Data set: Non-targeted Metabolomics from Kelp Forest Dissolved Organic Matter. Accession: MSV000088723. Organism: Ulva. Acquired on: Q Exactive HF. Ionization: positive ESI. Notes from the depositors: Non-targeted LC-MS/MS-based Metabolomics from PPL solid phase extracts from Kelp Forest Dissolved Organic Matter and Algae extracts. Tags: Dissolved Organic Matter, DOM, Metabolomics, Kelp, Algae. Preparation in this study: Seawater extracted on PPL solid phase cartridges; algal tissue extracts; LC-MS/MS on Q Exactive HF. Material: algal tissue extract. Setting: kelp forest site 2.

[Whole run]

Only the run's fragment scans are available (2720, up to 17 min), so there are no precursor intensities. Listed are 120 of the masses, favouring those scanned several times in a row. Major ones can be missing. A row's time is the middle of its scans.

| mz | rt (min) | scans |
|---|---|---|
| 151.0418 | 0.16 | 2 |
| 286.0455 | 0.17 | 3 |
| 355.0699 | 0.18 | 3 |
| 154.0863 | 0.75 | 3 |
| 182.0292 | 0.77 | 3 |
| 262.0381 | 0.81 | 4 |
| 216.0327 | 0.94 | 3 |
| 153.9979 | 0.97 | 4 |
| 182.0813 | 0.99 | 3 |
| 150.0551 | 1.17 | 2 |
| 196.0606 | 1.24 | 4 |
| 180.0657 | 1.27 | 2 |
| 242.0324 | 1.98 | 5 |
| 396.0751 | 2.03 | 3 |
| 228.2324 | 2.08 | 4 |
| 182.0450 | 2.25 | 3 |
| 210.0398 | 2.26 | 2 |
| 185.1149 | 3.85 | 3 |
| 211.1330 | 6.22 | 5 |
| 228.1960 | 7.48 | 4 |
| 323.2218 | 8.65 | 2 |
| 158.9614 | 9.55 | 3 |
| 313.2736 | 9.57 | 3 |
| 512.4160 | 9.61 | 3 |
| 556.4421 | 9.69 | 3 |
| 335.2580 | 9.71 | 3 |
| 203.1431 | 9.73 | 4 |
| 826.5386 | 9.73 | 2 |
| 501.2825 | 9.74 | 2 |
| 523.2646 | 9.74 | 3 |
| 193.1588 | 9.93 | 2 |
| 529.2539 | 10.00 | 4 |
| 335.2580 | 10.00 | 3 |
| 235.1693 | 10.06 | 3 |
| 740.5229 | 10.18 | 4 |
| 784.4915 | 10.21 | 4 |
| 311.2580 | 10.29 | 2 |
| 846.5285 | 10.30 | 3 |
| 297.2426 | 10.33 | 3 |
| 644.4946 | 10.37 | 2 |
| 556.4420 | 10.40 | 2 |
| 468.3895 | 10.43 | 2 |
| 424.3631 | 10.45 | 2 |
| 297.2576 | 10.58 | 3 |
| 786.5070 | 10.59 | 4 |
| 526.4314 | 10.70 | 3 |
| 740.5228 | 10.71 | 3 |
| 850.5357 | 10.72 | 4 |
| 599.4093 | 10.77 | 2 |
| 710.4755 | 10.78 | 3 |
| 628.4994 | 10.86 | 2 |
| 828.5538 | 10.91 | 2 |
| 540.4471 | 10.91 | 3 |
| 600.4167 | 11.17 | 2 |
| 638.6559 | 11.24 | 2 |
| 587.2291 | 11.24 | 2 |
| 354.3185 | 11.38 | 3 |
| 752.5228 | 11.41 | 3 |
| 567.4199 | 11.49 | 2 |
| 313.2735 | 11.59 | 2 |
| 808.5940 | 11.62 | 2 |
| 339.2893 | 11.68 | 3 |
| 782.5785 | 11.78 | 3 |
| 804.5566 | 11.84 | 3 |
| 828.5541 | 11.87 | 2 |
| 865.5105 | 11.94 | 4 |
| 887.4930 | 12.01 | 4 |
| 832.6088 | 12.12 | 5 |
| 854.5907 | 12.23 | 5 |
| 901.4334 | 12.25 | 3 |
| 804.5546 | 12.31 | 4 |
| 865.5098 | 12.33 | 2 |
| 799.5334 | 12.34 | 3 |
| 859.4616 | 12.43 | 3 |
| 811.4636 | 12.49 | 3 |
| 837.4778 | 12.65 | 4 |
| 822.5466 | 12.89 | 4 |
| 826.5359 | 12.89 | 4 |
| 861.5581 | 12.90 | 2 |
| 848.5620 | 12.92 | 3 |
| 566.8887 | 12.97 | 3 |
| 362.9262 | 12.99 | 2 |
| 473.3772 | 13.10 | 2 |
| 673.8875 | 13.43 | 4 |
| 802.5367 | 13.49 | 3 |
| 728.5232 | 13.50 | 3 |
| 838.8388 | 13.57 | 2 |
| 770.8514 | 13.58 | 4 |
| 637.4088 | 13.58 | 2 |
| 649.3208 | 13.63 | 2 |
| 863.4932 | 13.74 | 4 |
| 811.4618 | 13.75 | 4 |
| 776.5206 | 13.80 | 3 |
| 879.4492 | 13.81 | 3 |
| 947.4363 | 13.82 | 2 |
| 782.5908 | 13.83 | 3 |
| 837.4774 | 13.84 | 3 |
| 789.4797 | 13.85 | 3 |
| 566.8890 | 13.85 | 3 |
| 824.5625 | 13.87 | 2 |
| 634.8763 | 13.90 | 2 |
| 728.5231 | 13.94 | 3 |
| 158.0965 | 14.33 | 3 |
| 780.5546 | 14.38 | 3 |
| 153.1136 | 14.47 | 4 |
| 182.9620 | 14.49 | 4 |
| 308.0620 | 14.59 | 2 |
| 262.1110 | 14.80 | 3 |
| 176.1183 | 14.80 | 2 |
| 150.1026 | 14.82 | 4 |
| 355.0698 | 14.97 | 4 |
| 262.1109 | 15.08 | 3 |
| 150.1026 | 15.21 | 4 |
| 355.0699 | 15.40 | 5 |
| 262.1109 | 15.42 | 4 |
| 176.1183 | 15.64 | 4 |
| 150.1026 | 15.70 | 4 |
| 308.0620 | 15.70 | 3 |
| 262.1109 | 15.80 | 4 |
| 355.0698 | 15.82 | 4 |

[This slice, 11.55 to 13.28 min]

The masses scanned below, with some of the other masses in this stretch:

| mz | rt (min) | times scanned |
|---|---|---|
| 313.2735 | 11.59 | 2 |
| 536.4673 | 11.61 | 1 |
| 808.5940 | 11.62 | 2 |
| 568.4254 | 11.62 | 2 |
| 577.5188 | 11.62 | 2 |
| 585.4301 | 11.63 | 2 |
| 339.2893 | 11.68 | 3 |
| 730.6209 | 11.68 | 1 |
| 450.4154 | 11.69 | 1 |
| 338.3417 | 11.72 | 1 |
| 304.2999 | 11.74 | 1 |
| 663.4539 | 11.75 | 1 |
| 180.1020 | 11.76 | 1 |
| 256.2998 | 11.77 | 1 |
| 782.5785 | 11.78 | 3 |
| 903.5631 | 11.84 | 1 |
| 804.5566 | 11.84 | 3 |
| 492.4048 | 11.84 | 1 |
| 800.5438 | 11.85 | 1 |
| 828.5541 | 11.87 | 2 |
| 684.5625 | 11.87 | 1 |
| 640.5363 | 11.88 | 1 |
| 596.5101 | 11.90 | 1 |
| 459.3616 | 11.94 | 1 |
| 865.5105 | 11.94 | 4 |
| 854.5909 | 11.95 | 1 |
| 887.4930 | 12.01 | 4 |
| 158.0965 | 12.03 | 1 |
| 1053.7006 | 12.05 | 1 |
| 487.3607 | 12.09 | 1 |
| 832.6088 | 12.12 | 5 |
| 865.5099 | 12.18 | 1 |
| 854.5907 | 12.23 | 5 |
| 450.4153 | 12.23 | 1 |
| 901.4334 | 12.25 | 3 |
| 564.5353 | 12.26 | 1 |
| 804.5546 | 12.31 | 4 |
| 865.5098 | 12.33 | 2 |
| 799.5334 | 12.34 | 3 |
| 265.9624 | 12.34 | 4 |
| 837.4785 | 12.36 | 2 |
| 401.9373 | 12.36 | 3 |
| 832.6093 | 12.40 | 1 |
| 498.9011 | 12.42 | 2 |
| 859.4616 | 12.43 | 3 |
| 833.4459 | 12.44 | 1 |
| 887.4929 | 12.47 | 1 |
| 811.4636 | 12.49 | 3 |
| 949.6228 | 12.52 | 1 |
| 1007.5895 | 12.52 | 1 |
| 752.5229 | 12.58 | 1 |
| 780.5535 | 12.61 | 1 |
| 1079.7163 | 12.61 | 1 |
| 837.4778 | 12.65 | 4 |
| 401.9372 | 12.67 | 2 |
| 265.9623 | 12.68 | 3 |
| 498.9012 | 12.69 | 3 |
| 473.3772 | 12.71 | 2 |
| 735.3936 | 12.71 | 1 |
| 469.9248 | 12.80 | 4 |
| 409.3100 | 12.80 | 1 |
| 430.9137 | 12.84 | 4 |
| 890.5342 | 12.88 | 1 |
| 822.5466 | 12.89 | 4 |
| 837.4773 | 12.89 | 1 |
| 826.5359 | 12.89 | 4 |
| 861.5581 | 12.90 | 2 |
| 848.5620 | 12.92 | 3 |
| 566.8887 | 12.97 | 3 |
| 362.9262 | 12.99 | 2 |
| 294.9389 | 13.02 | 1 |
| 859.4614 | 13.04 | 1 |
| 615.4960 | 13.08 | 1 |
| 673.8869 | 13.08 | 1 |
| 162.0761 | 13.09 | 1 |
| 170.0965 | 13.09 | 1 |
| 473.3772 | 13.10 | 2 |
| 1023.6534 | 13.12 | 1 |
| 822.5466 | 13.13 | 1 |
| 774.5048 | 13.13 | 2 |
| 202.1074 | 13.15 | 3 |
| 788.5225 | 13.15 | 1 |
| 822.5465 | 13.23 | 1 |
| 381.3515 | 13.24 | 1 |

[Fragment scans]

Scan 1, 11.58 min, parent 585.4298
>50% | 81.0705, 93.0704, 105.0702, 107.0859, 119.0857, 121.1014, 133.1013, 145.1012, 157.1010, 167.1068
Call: Tentatively Antheraxanthin, CC(C=CC=C(C)C=CC1=C(C)CC(O)CC1(C)C)=CC=CC=C(C)C=CC=C(C)C=CC12OC1(C)CC(O)CC2(C)C (C40H56O3, [M+H]+). Likely class: Prenol lipids.
Possible structures for C40H56O3 [M+H]+ (probability): Antheraxanthin, CC(C=CC=C(C)C=CC1=C(C)CC(O)CC1(C)C)=CC=CC=C(C)C=CC=C(C)C=CC12OC1(C)CC(O)CC2(C)C: 0.52; Flavoxanthin, CC(C=CC=C(C)C=CC1C(C)=CC(O)CC1(C)C)=CC=CC=C(C)C=CC=C(C)C1C=C2C(C)(C)CC(O)CC2(C)O1: 0.14; CC(C=CC=C(C)C=CC1C(C)=CC(O)CC1(C)C)=CC=CC=C(C)C=CC=C(C)C=CC1(O)C(C)=CC(O)CC1(C)C: 0.07; not listed: 0.27
Peaks: 167.1068 C10H15O2+; 157.1010 C12H13+; 145.1012 C11H13+; 133.1013 C10H13+; 121.1014 C9H13+; 119.0857 C9H11+; 107.0859 C8H11+; 105.0702 C8H9+; 93.0704 C7H9+; 81.0705 C6H9+

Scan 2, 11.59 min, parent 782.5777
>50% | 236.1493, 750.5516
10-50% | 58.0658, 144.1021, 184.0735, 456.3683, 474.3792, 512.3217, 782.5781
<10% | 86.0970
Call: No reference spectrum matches. No confident formula. Small ions: 144.1021 C7H14NO2+, 86.0970 C5H12N+.

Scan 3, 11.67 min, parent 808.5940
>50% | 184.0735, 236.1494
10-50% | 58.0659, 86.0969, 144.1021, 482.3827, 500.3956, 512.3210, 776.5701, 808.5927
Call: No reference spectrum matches. No confident formula. Neutral losses: CH4O to 776.5701. Small ions: 144.1021 C7H14NO2+, 86.0969 C5H12N+.

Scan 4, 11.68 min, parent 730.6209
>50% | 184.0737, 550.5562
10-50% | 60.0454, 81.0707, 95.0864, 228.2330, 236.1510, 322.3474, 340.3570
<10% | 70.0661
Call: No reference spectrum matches. No confident formula.

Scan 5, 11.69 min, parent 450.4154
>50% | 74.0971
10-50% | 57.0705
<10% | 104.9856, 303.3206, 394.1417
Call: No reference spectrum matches. No confident formula. Small ions: 74.0971 C4H12N+, 57.0705 C4H9+.

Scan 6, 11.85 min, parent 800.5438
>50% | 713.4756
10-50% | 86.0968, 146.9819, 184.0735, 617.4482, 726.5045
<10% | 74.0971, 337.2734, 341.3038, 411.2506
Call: Best ion formula, uncertain: C43H79NO10P+.
Peaks: 713.4756 C39H70O9P+; 184.0735 C5H15NO4P+; 86.0968 C5H12N+; 74.0971 C4H12N+

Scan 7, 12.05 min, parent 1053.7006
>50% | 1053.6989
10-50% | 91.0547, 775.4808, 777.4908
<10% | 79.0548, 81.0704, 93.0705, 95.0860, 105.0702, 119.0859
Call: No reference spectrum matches. No confident formula. Small ions: 119.0859 C9H11+, 105.0702 C8H9+, 95.0860 C7H11+, 93.0705 C7H9+, 91.0547 C7H7+, 81.0704 C6H9+, 79.0548 C6H7+. Commonly read as 91.0547 (benzyl or tropylium), though other structures fit.

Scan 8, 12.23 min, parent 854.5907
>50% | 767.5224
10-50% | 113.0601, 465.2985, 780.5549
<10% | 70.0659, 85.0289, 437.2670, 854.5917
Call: Ion formula C52H81NNaO7+; adduct and structure open. Another ion of the same compound would help confirm this.

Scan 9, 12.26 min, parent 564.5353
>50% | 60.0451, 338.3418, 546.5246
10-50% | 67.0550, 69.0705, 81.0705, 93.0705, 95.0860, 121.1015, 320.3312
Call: Ion formula C36H70NO3+; adduct and structure open. Likely class: Sphingolipids.
Peaks: 121.1015 C9H13+; 95.0860 C7H11+; 93.0705 C7H9+; 81.0705 C6H9+; 69.0705 C5H9+; 67.0550 C5H7+; 60.0451 C2H6NO+

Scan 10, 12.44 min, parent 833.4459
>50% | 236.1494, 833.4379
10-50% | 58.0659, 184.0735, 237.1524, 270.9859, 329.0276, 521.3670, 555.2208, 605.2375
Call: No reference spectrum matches. No confident formula.

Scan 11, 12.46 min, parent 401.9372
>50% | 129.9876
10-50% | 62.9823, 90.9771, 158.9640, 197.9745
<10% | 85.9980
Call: Likely inorganic or metal-containing ion.

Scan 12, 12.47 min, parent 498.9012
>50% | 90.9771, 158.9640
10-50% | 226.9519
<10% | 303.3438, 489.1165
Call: Likely salt cluster ion.

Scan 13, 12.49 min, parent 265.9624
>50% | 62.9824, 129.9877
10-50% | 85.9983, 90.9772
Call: Likely inorganic or metal-containing ion.

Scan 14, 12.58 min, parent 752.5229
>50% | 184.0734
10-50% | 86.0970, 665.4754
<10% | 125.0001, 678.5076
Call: Lipid: PC 34:5 (C42H74NO8P, [M+H]+).
Peaks: 184.0734 C5H15NO4P+; 125.0001 C2H6O4P+; 86.0970 C5H12N+

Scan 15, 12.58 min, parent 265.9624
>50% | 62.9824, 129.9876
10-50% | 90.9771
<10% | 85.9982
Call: Likely inorganic or metal-containing ion.

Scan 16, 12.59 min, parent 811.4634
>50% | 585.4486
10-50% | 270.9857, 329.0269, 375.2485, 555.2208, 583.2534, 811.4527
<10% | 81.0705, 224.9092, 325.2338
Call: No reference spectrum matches. No confident formula. Small ions: 81.0705 C6H9+.

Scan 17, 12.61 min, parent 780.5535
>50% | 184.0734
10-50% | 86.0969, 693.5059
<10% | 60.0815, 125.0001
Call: Ion formula C44H79NO8P+; adduct and structure open. Likely class: Glycerophospholipids.
Peaks: 184.0734 C5H15NO4P+; 125.0001 C2H6O4P+; 86.0969 C5H12N+; 60.0815 C3H10N+

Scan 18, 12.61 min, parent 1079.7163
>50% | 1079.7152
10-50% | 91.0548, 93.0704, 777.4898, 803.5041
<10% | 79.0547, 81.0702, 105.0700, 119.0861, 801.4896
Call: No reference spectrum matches. No confident formula. Small ions: 119.0861 C9H11+, 105.0700 C8H9+, 93.0704 C7H9+, 91.0548 C7H7+, 81.0702 C6H9+, 79.0547 C6H7+. Commonly read as 91.0548 (benzyl or tropylium), though other structures fit.

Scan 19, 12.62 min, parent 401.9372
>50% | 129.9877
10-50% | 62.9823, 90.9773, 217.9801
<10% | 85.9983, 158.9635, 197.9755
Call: Likely inorganic or metal-containing ion.

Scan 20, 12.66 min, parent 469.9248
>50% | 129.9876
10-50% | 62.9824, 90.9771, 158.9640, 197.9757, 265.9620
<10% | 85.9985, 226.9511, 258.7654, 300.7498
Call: Likely inorganic or metal-containing ion.

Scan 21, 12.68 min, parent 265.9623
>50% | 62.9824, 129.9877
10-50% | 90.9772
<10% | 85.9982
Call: Likely inorganic or metal-containing ion.

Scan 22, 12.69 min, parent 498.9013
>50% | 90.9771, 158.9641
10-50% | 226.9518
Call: Likely salt cluster ion.

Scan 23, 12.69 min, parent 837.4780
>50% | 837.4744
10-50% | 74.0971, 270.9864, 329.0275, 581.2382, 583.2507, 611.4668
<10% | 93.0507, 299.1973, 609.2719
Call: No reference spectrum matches. No confident formula. Small ions: 74.0971 C4H12N+.

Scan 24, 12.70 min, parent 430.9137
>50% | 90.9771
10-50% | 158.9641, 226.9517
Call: Likely salt cluster ion.

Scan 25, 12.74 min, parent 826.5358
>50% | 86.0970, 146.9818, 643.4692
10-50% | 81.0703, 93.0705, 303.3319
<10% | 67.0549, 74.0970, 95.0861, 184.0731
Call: Likely formula C46H78NO8P ([M+Na]+, ion C46H78NNaO8P+). Likely class: Glycerophospholipids.
Peaks: 643.4692 C34H69NaO7P+; 146.9818 C2H5NaO4P+; 95.0861 C7H11+; 93.0705 C7H9+; 86.0970 C5H12N+; 81.0703 C6H9+; 74.0970 C4H12N+; 67.0549 C5H7+

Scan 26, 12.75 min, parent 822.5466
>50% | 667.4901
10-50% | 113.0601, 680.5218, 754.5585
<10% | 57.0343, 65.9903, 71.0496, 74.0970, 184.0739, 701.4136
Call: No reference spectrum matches. No confident formula. Small ions: 113.0601 C6H9O2+, 74.0970 C4H12N+.

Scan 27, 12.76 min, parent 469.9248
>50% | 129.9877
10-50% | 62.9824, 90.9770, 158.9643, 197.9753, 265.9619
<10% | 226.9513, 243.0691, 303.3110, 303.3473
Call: Likely inorganic or metal-containing ion.

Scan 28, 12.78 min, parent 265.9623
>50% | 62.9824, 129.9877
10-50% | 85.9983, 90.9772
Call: Likely inorganic or metal-containing ion.

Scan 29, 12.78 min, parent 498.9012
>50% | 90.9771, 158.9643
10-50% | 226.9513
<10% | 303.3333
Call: Likely salt cluster ion.

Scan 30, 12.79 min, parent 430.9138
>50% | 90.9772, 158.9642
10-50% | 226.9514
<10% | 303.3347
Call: Likely salt cluster ion.

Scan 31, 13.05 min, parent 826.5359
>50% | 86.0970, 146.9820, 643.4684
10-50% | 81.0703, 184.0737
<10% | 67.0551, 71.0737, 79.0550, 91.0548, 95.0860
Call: Likely formula C46H78NO8P ([M+Na]+, ion C46H78NNaO8P+). Likely class: Glycerophospholipids.
Peaks: 643.4684 C34H69NaO7P+; 146.9820 C2H5NaO4P+; 95.0860 C7H11+; 91.0548 C7H7+; 86.0970 C5H12N+; 81.0703 C6H9+; 79.0550 C6H7+; 67.0551 C5H7+

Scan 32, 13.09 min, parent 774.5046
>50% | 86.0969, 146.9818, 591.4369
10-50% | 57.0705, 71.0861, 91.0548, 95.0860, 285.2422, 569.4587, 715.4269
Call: Likely formula C42H74NO8P ([M+Na]+, ion C42H74NNaO8P+). Likely class: Glycerophospholipids.
Peaks: 591.4369 C30H65NaO7P+; 569.4587 C37H61O4+; 146.9818 C2H5NaO4P+; 95.0860 C7H11+; 91.0548 C7H7+; 86.0969 C5H12N+; 71.0861 C5H11+; 57.0705 C4H9+

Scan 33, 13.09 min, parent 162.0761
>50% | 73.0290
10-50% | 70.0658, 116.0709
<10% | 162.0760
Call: Ion formula C6H12NO4+; adduct and structure open.
Peaks: 162.0760 C6H12NO4+ precursor; 116.0709 C5H10NO2+; 73.0290 C3H5O2+; 70.0658 C4H8N+

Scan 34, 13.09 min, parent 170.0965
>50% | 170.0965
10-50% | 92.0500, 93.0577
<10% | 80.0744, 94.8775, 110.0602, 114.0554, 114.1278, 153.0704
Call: Ion formula C12H12N+; adduct and structure open. Likely class: Benzene and substituted derivatives.
Peaks: 170.0965 C12H12N+ precursor; 153.0704 C12H9+; 93.0577 C6H7N+•; 92.0500 C6H6N+

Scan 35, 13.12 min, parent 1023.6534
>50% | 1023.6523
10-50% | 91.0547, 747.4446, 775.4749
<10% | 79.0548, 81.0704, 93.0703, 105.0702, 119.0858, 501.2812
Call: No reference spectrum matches. No confident formula. Small ions: 119.0858 C9H11+, 105.0702 C8H9+, 93.0703 C7H9+, 91.0547 C7H7+, 81.0704 C6H9+, 79.0548 C6H7+. Commonly read as 91.0547 (benzyl or tropylium), though other structures fit.

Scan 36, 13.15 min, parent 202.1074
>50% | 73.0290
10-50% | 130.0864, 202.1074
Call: Ion formula C9H16NO4+; adduct and structure open. Likely class: Carboxylic acids and derivatives.
Peaks: 202.1074 C9H16NO4+ precursor; 130.0864 C6H12NO2+; 73.0290 C3H5O2+

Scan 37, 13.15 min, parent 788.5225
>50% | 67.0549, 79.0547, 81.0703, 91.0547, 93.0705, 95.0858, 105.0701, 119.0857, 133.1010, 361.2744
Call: Ion formula C45H75NO8P+; adduct and structure open. Likely class: Glycerophospholipids.
Peaks: 361.2744 C23H37O3+; 133.1010 C10H13+; 119.0857 C9H11+; 105.0701 C8H9+; 95.0858 C7H11+; 93.0705 C7H9+; 91.0547 C7H7+; 81.0703 C6H9+; 79.0547 C6H7+; 67.0549 C5H7+

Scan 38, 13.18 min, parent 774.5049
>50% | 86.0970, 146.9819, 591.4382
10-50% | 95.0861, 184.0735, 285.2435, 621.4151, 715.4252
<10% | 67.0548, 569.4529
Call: Likely formula C42H74NO8P ([M+Na]+, ion C42H74NNaO8P+). Likely class: Glycerophospholipids.
Peaks: 591.4382 C30H65NaO7P+; 285.2435 C17H33O3+; 146.9819 C2H5NaO4P+; 95.0861 C7H11+; 86.0970 C5H12N+; 67.0548 C5H7+

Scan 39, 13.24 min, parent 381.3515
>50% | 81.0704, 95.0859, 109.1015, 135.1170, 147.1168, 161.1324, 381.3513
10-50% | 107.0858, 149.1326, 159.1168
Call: Ion formula C28H45+; adduct and structure open. Likely class: Steroids and steroid derivatives.
Peaks: 381.3513 C28H45+ precursor; 161.1324 C12H17+; 159.1168 C12H15+; 149.1326 C11H17+; 147.1168 C11H15+; 135.1170 C10H15+; 109.1015 C8H13+; 107.0858 C8H11+; 95.0859 C7H11+; 81.0704 C6H9+

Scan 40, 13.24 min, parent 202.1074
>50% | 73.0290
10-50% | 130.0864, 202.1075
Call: Ion formula C9H16NO4+; adduct and structure open. Likely class: Carboxylic acids and derivatives.
Peaks: 202.1075 C9H16NO4+ precursor; 130.0864 C6H12NO2+; 73.0290 C3H5O2+

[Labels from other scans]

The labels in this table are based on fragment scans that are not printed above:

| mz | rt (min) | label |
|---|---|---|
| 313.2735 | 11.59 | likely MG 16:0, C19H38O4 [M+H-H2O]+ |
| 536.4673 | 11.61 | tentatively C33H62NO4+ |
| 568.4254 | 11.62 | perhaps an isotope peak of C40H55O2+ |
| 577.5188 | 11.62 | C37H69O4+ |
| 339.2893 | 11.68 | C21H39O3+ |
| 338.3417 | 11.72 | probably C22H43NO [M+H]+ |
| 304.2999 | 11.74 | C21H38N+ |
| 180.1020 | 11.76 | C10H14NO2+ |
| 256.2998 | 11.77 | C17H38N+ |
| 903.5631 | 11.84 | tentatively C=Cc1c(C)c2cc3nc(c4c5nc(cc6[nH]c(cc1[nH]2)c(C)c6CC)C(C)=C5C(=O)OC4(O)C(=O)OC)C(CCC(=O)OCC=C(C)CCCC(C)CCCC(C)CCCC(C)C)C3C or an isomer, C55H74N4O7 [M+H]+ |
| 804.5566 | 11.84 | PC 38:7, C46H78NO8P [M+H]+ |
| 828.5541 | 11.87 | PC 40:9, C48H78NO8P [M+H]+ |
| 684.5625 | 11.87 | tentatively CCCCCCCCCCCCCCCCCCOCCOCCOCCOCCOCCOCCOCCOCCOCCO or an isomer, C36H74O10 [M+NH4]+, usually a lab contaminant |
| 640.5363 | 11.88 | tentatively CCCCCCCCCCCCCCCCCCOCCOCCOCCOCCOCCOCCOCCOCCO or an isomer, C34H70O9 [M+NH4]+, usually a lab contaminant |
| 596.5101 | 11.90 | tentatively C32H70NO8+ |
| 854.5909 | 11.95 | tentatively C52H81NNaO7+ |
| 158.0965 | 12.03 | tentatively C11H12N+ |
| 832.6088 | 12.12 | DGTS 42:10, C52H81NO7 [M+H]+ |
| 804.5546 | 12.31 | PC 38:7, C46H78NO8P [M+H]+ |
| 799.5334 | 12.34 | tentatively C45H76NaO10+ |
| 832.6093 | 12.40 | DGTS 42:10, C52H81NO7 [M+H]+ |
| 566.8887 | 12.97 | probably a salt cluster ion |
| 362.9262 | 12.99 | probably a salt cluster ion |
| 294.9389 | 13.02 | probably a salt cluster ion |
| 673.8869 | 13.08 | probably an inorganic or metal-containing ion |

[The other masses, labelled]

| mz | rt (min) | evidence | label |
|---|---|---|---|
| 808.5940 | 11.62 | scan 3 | unlabelled |
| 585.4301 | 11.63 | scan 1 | tentatively Antheraxanthin, C40H56O3 [M+H]+ |
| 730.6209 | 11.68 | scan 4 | unlabelled |
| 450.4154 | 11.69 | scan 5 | unlabelled |
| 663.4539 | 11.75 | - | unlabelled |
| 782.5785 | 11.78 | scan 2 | unlabelled |
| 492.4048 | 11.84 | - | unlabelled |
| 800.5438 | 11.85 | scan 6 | tentatively C43H79NO10P+ |
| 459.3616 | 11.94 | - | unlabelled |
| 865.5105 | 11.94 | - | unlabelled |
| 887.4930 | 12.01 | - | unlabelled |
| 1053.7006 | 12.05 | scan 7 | unlabelled |
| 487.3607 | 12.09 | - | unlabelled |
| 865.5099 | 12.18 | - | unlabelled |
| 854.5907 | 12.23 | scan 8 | probably C52H81NNaO7+ |
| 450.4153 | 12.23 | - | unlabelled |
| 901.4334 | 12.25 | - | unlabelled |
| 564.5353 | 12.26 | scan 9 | C36H70NO3+ |
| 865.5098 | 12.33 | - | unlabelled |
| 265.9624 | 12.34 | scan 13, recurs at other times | probably an inorganic or metal-containing ion (perhaps background, or a peak's tail) |
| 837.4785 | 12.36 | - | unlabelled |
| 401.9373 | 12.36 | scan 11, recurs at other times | probably an inorganic or metal-containing ion (perhaps background, or a peak's tail) |
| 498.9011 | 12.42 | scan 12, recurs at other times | probably a salt cluster ion (perhaps background, or a peak's tail) |
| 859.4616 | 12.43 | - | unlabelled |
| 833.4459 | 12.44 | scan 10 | unlabelled |
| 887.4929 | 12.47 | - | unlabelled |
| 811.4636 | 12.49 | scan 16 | unlabelled |
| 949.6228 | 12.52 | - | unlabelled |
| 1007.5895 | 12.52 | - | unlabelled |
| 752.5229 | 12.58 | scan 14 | PC 34:5, C42H74NO8P [M+H]+ |
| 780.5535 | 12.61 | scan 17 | C44H79NO8P+ |
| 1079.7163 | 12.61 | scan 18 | unlabelled |
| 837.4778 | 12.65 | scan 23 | unlabelled |
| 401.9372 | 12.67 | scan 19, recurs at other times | probably an inorganic or metal-containing ion (perhaps background, or a peak's tail) |
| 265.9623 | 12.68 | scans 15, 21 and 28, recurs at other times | probably an inorganic or metal-containing ion (perhaps background, or a peak's tail) |
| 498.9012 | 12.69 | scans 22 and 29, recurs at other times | probably a salt cluster ion (perhaps background, or a peak's tail) |
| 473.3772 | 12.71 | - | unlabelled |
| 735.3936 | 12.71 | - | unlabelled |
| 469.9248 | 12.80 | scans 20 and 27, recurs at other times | probably an inorganic or metal-containing ion (perhaps background, or a peak's tail) |
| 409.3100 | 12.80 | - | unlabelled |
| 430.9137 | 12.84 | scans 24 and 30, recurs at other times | probably a salt cluster ion (perhaps background, or a peak's tail) |
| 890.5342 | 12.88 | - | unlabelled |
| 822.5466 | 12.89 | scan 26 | unlabelled |
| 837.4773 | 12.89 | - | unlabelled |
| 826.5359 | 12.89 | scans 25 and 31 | probably C46H78NO8P [M+Na]+ |
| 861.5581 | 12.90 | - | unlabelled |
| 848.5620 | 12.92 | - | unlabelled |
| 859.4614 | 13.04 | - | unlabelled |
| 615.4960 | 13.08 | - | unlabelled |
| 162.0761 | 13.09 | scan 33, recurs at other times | C6H12NO4+ (perhaps background, or a peak's tail) |
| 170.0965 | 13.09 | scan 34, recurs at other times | C12H12N+ (perhaps background, or a peak's tail) |
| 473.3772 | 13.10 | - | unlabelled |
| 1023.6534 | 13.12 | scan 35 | unlabelled |
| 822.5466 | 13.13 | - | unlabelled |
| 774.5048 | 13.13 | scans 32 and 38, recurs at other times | probably C42H74NO8P [M+Na]+ (perhaps background, or a peak's tail) |
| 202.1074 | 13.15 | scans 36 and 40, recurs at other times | C9H16NO4+ (perhaps background, or a peak's tail) |
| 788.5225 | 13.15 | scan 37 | C45H75NO8P+ |
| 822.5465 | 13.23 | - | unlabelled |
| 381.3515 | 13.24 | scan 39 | C28H45+ |